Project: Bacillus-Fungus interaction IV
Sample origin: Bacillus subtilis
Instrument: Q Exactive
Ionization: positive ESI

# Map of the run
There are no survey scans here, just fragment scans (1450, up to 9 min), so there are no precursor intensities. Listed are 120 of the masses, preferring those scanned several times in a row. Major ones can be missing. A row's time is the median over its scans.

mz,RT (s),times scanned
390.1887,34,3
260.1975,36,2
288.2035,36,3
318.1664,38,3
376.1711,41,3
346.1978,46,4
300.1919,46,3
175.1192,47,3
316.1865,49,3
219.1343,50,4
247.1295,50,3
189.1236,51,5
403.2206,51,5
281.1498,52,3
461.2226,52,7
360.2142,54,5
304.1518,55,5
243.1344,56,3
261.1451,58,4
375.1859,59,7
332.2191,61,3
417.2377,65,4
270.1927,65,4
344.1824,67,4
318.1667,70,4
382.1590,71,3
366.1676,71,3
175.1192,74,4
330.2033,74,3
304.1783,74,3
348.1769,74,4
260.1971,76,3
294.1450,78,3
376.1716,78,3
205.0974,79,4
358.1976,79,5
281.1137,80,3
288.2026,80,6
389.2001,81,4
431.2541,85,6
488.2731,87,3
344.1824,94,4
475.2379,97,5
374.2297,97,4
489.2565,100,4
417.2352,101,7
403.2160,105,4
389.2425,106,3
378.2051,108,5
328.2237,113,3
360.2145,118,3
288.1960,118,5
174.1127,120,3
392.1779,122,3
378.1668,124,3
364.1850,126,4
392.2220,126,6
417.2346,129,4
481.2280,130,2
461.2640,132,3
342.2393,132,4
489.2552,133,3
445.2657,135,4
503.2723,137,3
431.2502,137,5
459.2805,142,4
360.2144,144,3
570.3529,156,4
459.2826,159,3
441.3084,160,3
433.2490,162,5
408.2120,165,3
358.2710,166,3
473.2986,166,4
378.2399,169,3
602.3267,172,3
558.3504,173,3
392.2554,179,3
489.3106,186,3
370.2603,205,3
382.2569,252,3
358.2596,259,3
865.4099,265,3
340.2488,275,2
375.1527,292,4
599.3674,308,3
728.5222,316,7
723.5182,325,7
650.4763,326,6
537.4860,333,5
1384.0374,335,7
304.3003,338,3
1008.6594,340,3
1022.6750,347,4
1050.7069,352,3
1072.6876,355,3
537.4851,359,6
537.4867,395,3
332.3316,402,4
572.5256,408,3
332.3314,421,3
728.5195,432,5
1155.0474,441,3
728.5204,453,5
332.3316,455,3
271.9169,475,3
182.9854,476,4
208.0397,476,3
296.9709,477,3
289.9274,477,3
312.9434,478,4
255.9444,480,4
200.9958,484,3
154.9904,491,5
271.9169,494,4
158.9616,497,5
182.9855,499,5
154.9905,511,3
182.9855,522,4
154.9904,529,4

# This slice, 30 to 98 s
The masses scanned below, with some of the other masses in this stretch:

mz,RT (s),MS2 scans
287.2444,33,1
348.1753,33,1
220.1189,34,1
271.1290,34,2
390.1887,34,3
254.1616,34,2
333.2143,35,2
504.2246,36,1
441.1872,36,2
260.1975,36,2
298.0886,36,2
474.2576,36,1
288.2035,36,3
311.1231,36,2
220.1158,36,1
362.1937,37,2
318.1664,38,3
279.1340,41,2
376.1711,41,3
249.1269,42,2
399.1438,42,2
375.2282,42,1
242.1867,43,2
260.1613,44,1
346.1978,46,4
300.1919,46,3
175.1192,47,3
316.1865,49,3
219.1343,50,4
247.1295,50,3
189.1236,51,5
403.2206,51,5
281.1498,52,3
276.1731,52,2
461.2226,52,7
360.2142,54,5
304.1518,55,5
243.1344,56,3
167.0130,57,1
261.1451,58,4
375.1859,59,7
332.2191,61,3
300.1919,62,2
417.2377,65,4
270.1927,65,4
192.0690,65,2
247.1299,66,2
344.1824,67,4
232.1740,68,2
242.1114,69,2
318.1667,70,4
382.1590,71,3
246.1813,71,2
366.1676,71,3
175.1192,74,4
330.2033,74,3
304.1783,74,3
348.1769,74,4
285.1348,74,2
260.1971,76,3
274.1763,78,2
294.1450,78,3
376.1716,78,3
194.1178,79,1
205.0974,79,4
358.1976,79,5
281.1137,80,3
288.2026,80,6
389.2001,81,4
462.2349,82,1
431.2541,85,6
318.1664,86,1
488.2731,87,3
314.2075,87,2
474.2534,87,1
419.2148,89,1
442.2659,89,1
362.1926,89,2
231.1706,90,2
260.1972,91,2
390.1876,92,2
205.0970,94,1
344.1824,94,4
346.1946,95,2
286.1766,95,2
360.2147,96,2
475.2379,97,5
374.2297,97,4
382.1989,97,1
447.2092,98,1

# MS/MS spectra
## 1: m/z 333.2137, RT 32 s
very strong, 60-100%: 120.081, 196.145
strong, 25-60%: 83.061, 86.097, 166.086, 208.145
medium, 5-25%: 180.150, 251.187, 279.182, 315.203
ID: Losses from the precursor: H2O to 315.203, 3 H2O to 279.182. Best ion formula, uncertain: C14H29N4O5+. This spectrum alone may not be enough to confirm it.
Chance of each structure for C14H28N4O5 [M+H]+: Ser-Lys-Val, CC(C)C(NC(=O)C(CCCCN)NC(=O)C(N)CO)C(=O)O, p=0.20; none of these, p=0.80

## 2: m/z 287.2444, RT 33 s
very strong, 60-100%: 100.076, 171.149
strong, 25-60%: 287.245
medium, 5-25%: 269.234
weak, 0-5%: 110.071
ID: Assigned ions: 269.234 C14H29N4O+, 171.149 C9H19N2O+, 110.071 C5H8N3+, 100.076 C5H10NO+. Likely N1,N12-Diacetylspermine, CC(=O)NCCCNCCCCNCCCNC(C)=O (C14H30N4O2, [M+H]+). Class: Carboximidic acids and derivatives.
Chance of each structure for C14H30N4O2 [M+H]+: N1,N12-Diacetylspermine, CC(=O)NCCCNCCCCNCCCNC(C)=O, p=0.72; none of these, p=0.28

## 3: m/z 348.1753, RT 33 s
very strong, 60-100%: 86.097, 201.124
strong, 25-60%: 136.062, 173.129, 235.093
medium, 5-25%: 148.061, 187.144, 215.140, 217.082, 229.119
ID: Fragments: 235.093 C8H15N2O6+, 201.124 C9H17N2O3+, 173.129 C8H17N2O2+, 86.097 C5H12N+. Ion C14H26N3O7+, likely [M+H]+ of C14H25N3O7; structure open. Class: Polypeptides.
Chance of each structure for C14H25N3O7 [M+H]+: Leu-Ser-Glu, CC(C)CC(N)C(=O)NC(CO)C(=O)NC(CCC(=O)O)C(=O)O, p=0.17; none of these, p=0.83

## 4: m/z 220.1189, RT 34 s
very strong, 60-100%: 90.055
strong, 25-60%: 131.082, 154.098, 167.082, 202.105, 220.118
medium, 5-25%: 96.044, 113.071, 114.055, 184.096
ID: Tentatively pantothenic acid, CC(C)(CO)C(O)C(=O)NCCC(=O)O (C9H17NO5, [M+H]+).

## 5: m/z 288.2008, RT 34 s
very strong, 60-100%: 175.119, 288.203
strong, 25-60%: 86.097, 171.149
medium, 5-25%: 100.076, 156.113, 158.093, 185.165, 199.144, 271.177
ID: Best ion formula, uncertain: C14H27N2O4+. The selected precursor is its M+1 isotope peak.

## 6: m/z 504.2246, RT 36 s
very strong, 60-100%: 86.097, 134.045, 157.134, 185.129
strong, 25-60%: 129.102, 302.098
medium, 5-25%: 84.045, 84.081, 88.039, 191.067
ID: Fragments with one fitting formula: 157.134 C8H17N2O+, 129.102 C6H13N2O+, 86.097 C5H12N+, 84.081 C5H10N+, 84.045 C4H6NO+. Often a marker: 86.097 (leucine or isoleucine immonium), 84.081 (lysine or pipecolate immonium), 84.045 (glutamate or glutamine fragment); isomers are possible. No formula scored well. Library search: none.

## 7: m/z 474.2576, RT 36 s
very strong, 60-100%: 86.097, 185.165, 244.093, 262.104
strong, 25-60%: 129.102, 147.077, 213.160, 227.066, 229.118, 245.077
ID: Ion C20H36N5O8+, likely [M+H]+ of C20H35N5O8; structure open. A better scan would help confirm this.

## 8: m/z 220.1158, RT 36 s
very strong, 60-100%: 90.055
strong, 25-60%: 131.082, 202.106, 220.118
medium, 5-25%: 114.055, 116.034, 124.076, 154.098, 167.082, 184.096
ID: Losses from the precursor: H2O to 202.106. [M+H]+ of C9H17NO5; a weak lead is pantothenic acid, CC(C)(CO)C(O)C(=O)NCCC(=O)O or something close to it.

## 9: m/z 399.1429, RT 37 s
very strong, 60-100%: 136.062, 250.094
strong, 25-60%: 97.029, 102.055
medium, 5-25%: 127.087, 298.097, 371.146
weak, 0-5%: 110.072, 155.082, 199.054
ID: [M+H]+ of C15H22N6O5S. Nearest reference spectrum S-adenosyl-L-methionine, n1cnc(N)c2ncn(C3OC(C[S+](C)CCC(N)C(=O)[O-])C(O)C3O)c12; the fit is partial, so an isomer is as likely.

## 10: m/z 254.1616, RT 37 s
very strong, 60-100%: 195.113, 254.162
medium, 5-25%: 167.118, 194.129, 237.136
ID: Assigned product ions: 237.136 C11H17N4O2+, 195.113 C10H15N2O2+, 194.129 C10H16N3O+, 167.118 C9H15N2O+. [M+H]+ of C11H19N5O2; a weak lead is Verpacamide A, NC(N)=NCCCC1NC(=O)C2CCCN2C1=O or something close to it.

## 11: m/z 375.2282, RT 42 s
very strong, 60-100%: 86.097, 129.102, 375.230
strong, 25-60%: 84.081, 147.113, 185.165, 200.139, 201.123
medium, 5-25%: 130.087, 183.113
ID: Peaks explained: 129.102 C6H13N2O+, 86.097 C5H12N+. Ion C21H31N2O4+; neutral C21H30N2O4, RDBE 8; structure open.

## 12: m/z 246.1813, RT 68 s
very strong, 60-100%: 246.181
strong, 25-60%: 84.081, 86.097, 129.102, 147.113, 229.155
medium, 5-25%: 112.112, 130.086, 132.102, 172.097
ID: Assigned product ions: 129.102 C6H13N2O+, 84.081 C5H10N+. Ion C11H24N3O3+, likely [M+H]+ of C11H23N3O3; structure open.
Chance of each structure for C11H23N3O3 [M+H]+: N8-succinylspermidine, NCCCNCCCCNC(=O)CCC(=O)O, p=0.26; 4-[4-aminobutyl(3-aminopropyl)amino]-4-oxobutanoic acid, NCCCCN(CCCN)C(=O)CCC(=O)O, p=0.03; none of these, p=0.71

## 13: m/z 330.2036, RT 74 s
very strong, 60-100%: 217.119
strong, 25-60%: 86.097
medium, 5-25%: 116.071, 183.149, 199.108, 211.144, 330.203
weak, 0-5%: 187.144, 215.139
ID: Ion C15H28N3O5+, likely [M+H]+ of C15H27N3O5; structure open.

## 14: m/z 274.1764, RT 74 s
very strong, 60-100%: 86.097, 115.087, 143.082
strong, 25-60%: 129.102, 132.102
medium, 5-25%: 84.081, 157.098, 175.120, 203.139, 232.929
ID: Ion C12H24N3O4+, likely [M+H]+ of C12H23N3O4; structure open.
Chance of each structure for C12H23N3O4 [M+H]+: Ala-Ala-Leu, CC(C)CC(NC(=O)C(C)NC(=O)C(C)N)C(=O)O, p=0.19; Ala-Ala-Ile, CCC(C)C(NC(=O)C(C)NC(=O)C(C)N)C(=O)O, p=0.14; none of these, p=0.67

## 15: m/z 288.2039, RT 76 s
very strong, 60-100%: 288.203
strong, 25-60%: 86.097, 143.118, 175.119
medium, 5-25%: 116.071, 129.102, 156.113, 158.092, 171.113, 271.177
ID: Fragments: 175.119 C6H15N4O2+, 143.118 C7H15N2O+, 86.097 C5H12N+. Tentative: isoleucylarginine (C12H25N5O3, [M+H]+), CCC(C)C(N)C(=O)NC(CCCN=C(N)N)C(=O)O, or a close isomer.

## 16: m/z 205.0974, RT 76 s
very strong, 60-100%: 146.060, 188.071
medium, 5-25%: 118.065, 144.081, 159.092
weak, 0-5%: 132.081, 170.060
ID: Peaks explained: 188.071 C11H10NO2+, 146.060 C9H8NO+. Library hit: Tryptophan; C11H12N2O2; [M+H]+; c12ccccc1c(CC(N)C(=O)O)c[nH]2. Alternative with the same formula: O=C(O)CNCc1c[nH]c2ccccc12.

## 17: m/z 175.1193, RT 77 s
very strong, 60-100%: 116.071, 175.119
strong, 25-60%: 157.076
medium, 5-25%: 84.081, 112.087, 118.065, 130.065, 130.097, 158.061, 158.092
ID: Assigned ions: 158.092 C6H12N3O2+, 130.097 C5H12N3O+, 116.071 C5H10NO2+. The ion is C6H15N4O2+. May be an in-source fragment.

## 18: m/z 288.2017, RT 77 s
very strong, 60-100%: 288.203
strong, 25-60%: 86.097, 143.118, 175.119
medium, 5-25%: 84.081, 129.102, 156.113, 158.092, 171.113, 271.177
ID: Ion C12H26N5O3+, likely [M+H]+ of C12H25N5O3; structure open.

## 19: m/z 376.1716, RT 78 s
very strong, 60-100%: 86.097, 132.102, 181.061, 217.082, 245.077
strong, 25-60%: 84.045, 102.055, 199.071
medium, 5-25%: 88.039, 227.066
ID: Ion C15H26N3O8+, likely [M+H]+ of C15H25N3O8; structure open.
Chance of each structure for C15H25N3O8 [M+H]+: Asp-Glu-Leu, CC(C)CC(NC(=O)C(CCC(=O)O)NC(=O)C(N)CC(=O)O)C(=O)O, p=0.10; Asp-Glu-Ile, CCC(C)C(NC(=O)C(CCC(=O)O)NC(=O)C(N)CC(=O)O)C(=O)O, p=0.07; Glu-Asp-Ile, CCC(C)C(NC(=O)C(CC(=O)O)NC(=O)C(N)CCC(=O)O)C(=O)O, p=0.04; none of these, p=0.79

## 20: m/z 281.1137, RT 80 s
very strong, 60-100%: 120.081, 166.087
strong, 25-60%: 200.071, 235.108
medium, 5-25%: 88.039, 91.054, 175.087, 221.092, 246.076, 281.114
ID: [M+H]+, C13H16N2O5, NC(CC(=O)O)C(O)=NC(Cc1ccccc1)C(=O)O, Asp-Phe [level 2]

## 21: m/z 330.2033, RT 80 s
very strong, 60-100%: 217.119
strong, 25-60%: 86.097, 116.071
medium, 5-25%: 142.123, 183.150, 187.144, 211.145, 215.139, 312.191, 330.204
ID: Ion C15H28N3O5+, likely [M+H]+ of C15H27N3O5; structure open.

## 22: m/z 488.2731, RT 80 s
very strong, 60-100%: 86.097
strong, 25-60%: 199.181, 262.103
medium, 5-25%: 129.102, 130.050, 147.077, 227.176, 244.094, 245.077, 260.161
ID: Peaks explained: 262.103 C9H16N3O6+, 199.181 C11H23N2O+, 86.097 C5H12N+. The ion is C21H38N5O8+.

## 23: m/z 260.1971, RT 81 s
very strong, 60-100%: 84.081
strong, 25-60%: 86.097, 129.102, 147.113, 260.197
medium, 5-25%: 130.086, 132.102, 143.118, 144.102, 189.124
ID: Level 3: C12H25N3O3 | [M+H]+ | H-Lys-Leu-OH or isomer | CC(C)CC(NC(=O)C(N)CCCCN)C(=O)O The isomer isoleucyl-lysine (CCC(C)C(N)C(=O)NC(CCCCN)C(=O)O) fits about as well.

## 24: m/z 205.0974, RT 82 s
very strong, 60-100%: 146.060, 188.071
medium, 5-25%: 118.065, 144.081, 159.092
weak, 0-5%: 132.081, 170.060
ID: [M+H]+ of Tryptophan (C11H12N2O2); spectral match. NC(Cc1c[nH]c2ccccc12)C(=O)O The spectrum does not separate it from O=C(O)CNCc1c[nH]c2ccccc12.

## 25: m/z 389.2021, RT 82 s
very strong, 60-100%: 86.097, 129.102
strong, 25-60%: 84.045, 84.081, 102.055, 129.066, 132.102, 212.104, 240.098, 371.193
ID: Assigned ions: 129.102 C6H13N2O+, 129.066 C5H9N2O2+, 86.097 C5H12N+, 84.045 C4H6NO+. Ion C16H29N4O7+, likely [M+H]+ of C16H28N4O7; structure open.
Chance of each structure for C16H28N4O7 [M+H]+: Gln-Glu-Ile, CCC(C)C(NC(=O)C(CCC(=O)O)NC(=O)C(N)CCC(N)=O)C(=O)O, p=0.06; Glu-Gln-Ile, CCC(C)C(NC(=O)C(CCC(N)=O)NC(=O)C(N)CCC(=O)O)C(=O)O, p=0.04; none of these, p=0.90

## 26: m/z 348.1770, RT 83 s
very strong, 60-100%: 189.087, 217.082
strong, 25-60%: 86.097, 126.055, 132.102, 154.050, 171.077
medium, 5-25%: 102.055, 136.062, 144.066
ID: Ion C14H26N3O7+, likely [M+H]+ of C14H25N3O7; structure open.

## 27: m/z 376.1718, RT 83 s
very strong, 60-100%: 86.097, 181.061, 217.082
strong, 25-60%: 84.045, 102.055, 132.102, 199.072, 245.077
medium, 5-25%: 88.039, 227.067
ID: Fragment formulas: 245.077 C9H13N2O6+, 217.082 C8H13N2O5+, 181.061 C8H9N2O3+, 86.097 C5H12N+. Ion C15H26N3O8+, likely [M+H]+ of C15H25N3O8; structure open.
Chance of each structure for C15H25N3O8 [M+H]+: Asp-Glu-Leu, CC(C)CC(NC(=O)C(CCC(=O)O)NC(=O)C(N)CC(=O)O)C(=O)O, p=0.10; Asp-Glu-Ile, CCC(C)C(NC(=O)C(CCC(=O)O)NC(=O)C(N)CC(=O)O)C(=O)O, p=0.07; Glu-Asp-Ile, CCC(C)C(NC(=O)C(CC(=O)O)NC(=O)C(N)CCC(=O)O)C(=O)O, p=0.04; none of these, p=0.79

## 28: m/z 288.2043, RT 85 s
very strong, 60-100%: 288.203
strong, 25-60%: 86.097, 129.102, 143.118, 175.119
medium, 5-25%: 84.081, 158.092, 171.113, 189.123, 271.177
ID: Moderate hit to isoleucylarginine, CC(CC)C(N)C(=O)NC(CCCN=C(N)N)C(=O)O; C12H25N5O3 as [M+H]+. The formula is firmer than the structure.

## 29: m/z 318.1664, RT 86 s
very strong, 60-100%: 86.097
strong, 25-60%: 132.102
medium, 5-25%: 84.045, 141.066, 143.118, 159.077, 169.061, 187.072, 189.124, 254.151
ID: Assigned product ions: 132.102 C6H14NO2+, 86.097 C5H12N+, 84.045 C4H6NO+. Ion C13H24N3O6+, likely [M+H]+ of C13H23N3O6; structure open.
Chance of each structure for C13H23N3O6 [M+H]+: Glu-Gly-Leu, CC(C)CC(NC(=O)CNC(=O)C(N)CCC(=O)O)C(=O)O, p=0.16; Glu-Gly-Ile, CCC(C)C(NC(=O)CNC(=O)C(N)CCC(=O)O)C(=O)O, p=0.08; none of these, p=0.76

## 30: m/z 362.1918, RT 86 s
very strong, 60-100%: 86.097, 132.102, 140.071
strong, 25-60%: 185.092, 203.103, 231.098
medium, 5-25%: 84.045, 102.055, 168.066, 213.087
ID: Ion C15H28N3O7+, likely [M+H]+ of C15H27N3O7; structure open.
Chance of each structure for C15H27N3O7 [M+H]+: Glu-Thr-Leu, CC(C)CC(NC(=O)C(NC(=O)C(N)CCC(=O)O)C(C)O)C(=O)O, p=0.07; Glu-Thr-Ile, CCC(C)C(NC(=O)C(NC(=O)C(N)CCC(=O)O)C(C)O)C(=O)O, p=0.04; none of these, p=0.89

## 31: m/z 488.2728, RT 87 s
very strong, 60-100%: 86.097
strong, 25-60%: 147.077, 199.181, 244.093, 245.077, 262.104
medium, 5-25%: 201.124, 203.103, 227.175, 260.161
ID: Ion C21H38N5O8+, likely [M+H]+ of C21H37N5O8; structure open.

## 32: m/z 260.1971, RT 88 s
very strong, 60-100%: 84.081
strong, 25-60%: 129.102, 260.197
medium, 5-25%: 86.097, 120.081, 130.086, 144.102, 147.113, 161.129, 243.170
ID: [M+H]+, C12H25N3O3, CC(C)CC(NC(=O)C(N)CCCCN)C(=O)O, H-Lys-Leu-OH [level 2] Alternative with the same formula: Lysyl-Isoleucine (CCC(C)C(NC(=O)C(N)CCCCN)C(=O)O).

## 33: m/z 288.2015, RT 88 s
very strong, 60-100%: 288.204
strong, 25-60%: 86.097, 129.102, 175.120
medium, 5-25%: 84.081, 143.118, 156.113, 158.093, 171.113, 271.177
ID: Ion C12H26N5O3+, likely [M+H]+ of C12H25N5O3; structure open.

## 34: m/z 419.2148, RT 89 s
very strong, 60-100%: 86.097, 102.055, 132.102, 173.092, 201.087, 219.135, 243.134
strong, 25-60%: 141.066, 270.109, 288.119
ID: Ion C17H31N4O8+, likely [M+H]+ of C17H30N4O8; structure open.

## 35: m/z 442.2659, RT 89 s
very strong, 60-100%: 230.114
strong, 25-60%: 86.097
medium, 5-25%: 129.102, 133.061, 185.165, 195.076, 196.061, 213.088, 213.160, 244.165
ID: Peaks explained: 230.114 C9H16N3O4+, 213.088 C9H13N2O4+, 195.076 C9H11N2O3+, 185.165 C10H21N2O+, 133.061 C4H9N2O3+, 86.097 C5H12N+. Ion C20H36N5O6+, likely [M+H]+ of C20H35N5O6; structure open.
Chance of each structure for C20H35N5O6 [M+H]+: CCC(C)C(N)C(=O)NC(C(=O)N1CCCC1C(=O)NC(CC(N)=O)C(=O)O)C(C)C (in silico), p=0.10; CC(C)CC(N)C(=O)NC(C(=O)N1CCCC1C(=O)NC(CC(N)=O)C(=O)O)C(C)C (in silico), p=0.07; none of these, p=0.83

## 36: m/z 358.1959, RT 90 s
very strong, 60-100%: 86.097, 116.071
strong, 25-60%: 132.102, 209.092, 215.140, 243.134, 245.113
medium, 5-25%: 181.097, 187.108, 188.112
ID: Ion C16H28N3O6+, likely [M+H]+ of C16H27N3O6; structure open. Class: Carboxylic acids and derivatives.
Chance of each structure for C16H27N3O6 [M+H]+: Glu-Ile-Pro, CCC(C)C(NC(=O)C(N)CCC(=O)O)C(=O)N1CCCC1C(=O)O, p=0.05; Glu-Leu-Pro, CC(C)CC(NC(=O)C(N)CCC(=O)O)C(=O)N1CCCC1C(=O)O, p=0.05; Ile-Glu-Pro, CCC(C)C(N)C(=O)NC(CCC(=O)O)C(=O)N1CCCC1C(=O)O, p=0.04; Leu-Glu-Pro, CC(C)CC(N)C(=O)NC(CCC(=O)O)C(=O)N1CCCC1C(=O)O, p=0.04; none of these, p=0.82

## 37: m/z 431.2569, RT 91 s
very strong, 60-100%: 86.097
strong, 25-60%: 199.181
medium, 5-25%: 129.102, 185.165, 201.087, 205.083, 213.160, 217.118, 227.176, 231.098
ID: Fragments with one fitting formula: 129.102 C6H13N2O+, 86.097 C5H12N+. Often a marker: 86.097 (leucine or isoleucine immonium); isomers are possible. Candidate ion formulas, none certain: C21H39N2O5S+ 0.25. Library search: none.

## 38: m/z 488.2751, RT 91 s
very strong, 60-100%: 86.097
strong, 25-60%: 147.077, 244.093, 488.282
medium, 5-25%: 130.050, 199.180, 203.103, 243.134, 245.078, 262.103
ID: Peaks explained: 262.103 C9H16N3O6+, 245.078 C9H13N2O6+, 244.093 C9H14N3O5+, 199.180 C11H23N2O+, 147.077 C5H11N2O3+, 86.097 C5H12N+. Ion C21H38N5O8+, likely [M+H]+ of C21H37N5O8; structure open.

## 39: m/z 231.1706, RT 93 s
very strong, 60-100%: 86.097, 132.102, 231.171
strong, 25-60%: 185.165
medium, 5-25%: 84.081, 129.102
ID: Losses from the precursor: CH2O2 to 185.165. Assigned product ions: 132.102 C6H14NO2+, 86.097 C5H12N+. Ion C11H23N2O3+, likely [M+H]+ of C11H22N2O3; structure open.
Chance of each structure for C11H22N2O3 [M+H]+: Valylleucine, CC(C)CC(NC(=O)C(N)C(C)C)C(=O)O, p=0.25; ValylIsoleucine, CCC(C)C(NC(=O)C(N)C(C)C)C(=O)O, p=0.11; Leucylvaline, CC(C)CC(N)C(=O)NC(C(=O)O)C(C)C, p=0.04; none of these, p=0.60

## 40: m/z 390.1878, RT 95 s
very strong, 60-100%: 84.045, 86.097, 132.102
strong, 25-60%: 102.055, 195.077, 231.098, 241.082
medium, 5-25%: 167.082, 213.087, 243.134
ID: [M+H]+ of C16H27N3O8; a weak lead is Glu-Glu-Leu, CC(C)CC(NC(=O)C(CCC(=O)O)NC(=O)C(N)CCC(=O)O)C(=O)O or something close to it.
Chance of each structure for C16H27N3O8 [M+H]+: Glu-Glu-Leu, CC(C)CC(NC(=O)C(CCC(=O)O)NC(=O)C(N)CCC(=O)O)C(=O)O, p=0.34; Glu-Glu-Ile, CCC(C)C(NC(=O)C(CCC(=O)O)NC(=O)C(N)CCC(=O)O)C(=O)O, p=0.10; none of these, p=0.56

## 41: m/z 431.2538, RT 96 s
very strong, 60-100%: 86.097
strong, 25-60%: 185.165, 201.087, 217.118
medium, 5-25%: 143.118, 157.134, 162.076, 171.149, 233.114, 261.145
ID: Fragments with one fitting formula: 157.134 C8H17N2O+, 86.097 C5H12N+. Often a marker: 86.097 (leucine or isoleucine immonium); isomers are possible. Candidate ion formulas, none certain: C24H35N2O5+ 0.42. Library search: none.

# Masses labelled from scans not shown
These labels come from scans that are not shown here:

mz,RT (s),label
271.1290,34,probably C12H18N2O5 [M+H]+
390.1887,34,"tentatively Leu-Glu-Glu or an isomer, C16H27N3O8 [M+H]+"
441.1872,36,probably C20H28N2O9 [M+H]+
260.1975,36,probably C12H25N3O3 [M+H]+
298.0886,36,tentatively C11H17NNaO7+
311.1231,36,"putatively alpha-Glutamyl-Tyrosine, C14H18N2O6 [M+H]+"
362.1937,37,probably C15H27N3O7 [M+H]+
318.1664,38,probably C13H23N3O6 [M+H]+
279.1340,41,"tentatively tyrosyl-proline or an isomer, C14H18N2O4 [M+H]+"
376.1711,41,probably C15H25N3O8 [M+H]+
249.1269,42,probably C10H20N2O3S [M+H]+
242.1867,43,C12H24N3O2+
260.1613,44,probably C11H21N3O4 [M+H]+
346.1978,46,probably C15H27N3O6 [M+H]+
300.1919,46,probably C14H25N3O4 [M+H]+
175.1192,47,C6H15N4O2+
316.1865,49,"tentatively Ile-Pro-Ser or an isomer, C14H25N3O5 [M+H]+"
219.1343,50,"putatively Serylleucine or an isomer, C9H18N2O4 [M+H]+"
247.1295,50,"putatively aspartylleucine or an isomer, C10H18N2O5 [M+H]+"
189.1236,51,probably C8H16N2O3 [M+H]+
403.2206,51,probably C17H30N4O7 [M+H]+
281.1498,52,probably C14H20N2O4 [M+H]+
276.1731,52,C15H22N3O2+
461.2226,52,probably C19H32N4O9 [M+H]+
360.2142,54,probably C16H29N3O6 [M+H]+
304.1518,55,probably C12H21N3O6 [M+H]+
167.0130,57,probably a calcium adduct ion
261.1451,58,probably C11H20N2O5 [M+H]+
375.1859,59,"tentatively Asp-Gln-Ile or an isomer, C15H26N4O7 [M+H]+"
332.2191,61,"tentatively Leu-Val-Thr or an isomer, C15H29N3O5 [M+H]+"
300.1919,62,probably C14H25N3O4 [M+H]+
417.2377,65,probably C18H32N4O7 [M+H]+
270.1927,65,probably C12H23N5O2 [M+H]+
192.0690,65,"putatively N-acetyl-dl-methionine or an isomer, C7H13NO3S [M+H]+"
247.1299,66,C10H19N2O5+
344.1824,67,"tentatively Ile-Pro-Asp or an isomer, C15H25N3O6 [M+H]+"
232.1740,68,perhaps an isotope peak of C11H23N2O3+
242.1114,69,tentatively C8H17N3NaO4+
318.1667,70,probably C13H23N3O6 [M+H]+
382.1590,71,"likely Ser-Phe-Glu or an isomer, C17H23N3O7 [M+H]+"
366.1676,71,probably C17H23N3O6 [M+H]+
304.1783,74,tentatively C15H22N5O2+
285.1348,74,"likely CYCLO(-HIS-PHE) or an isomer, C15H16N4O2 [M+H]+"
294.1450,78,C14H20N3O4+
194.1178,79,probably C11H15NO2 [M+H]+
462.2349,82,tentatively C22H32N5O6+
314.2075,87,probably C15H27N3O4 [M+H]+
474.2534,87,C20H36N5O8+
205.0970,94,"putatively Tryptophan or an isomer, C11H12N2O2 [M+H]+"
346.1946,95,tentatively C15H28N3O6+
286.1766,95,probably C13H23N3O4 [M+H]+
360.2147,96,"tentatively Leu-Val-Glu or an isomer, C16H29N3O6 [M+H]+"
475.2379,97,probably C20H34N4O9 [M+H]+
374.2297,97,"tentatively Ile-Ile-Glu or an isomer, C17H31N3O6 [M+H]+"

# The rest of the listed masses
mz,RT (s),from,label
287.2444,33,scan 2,"likely N1,N12-Diacetylspermine, C14H30N4O2 [M+H]+"
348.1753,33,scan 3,probably C14H25N3O7 [M+H]+
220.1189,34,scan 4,"tentatively pantothenic acid, C9H17NO5 [M+H]+"
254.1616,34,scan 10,"tentatively Verpacamide A or an isomer, C11H19N5O2 [M+H]+"
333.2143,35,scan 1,tentatively C14H29N4O5+
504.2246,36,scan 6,not assigned
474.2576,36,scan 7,probably C20H35N5O8 [M+H]+
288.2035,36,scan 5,perhaps an isotope peak of C14H27N2O4+
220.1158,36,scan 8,"tentatively pantothenic acid or an isomer, C9H17NO5 [M+H]+"
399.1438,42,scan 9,"tentatively S-adenosyl-L-methionine or an isomer, C15H22N6O5S [M+H]+"
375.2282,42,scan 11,C21H31N2O4+
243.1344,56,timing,probably [M+H-H2O]+ of the molecule that gives 261.1451 (C11H20N2O5)
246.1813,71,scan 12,probably C11H23N3O3 [M+H]+
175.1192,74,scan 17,C6H15N4O2+
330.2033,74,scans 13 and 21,probably C15H27N3O5 [M+H]+
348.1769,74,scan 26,probably C14H25N3O7 [M+H]+
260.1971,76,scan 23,"tentatively H-Lys-Leu-OH or an isomer, C12H25N3O3 [M+H]+"
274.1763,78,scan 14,probably C12H23N3O4 [M+H]+
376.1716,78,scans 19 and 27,probably C15H25N3O8 [M+H]+
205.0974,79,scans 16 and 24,"putatively Tryptophan or an isomer, C11H12N2O2 [M+H]+"
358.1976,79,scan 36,probably C16H27N3O6 [M+H]+
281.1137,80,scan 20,"putatively Asp-Phe, C13H16N2O5 [M+H]+"
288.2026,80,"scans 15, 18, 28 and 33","tentatively isoleucylarginine or an isomer, C12H25N5O3 [M+H]+"
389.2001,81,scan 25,probably C16H28N4O7 [M+H]+
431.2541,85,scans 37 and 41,not assigned
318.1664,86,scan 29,probably C13H23N3O6 [M+H]+
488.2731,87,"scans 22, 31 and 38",probably C21H37N5O8 [M+H]+
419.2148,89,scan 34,probably C17H30N4O8 [M+H]+
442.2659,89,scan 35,probably C20H35N5O6 [M+H]+
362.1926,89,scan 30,probably C15H27N3O7 [M+H]+
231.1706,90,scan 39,probably C11H22N2O3 [M+H]+
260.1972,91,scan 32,"putatively H-Lys-Leu-OH or an isomer, C12H25N3O3 [M+H]+"
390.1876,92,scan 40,"tentatively Glu-Glu-Leu or an isomer, C16H27N3O8 [M+H]+"
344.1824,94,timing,probably [M+H-H2O]+ of the molecule that gives 362.1926 (C15H27N3O7)
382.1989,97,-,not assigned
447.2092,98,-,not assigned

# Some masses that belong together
- At 58 s, 2 masses probably come from one molecule, C11H20N2O5: 261.1451 [M+H]+ and 243.1344 [M+H-H2O]+.
- At 89 s, 2 masses probably come from one molecule, C15H27N3O7: 362.1926 [M+H]+ and 344.1824 [M+H-H2O]+.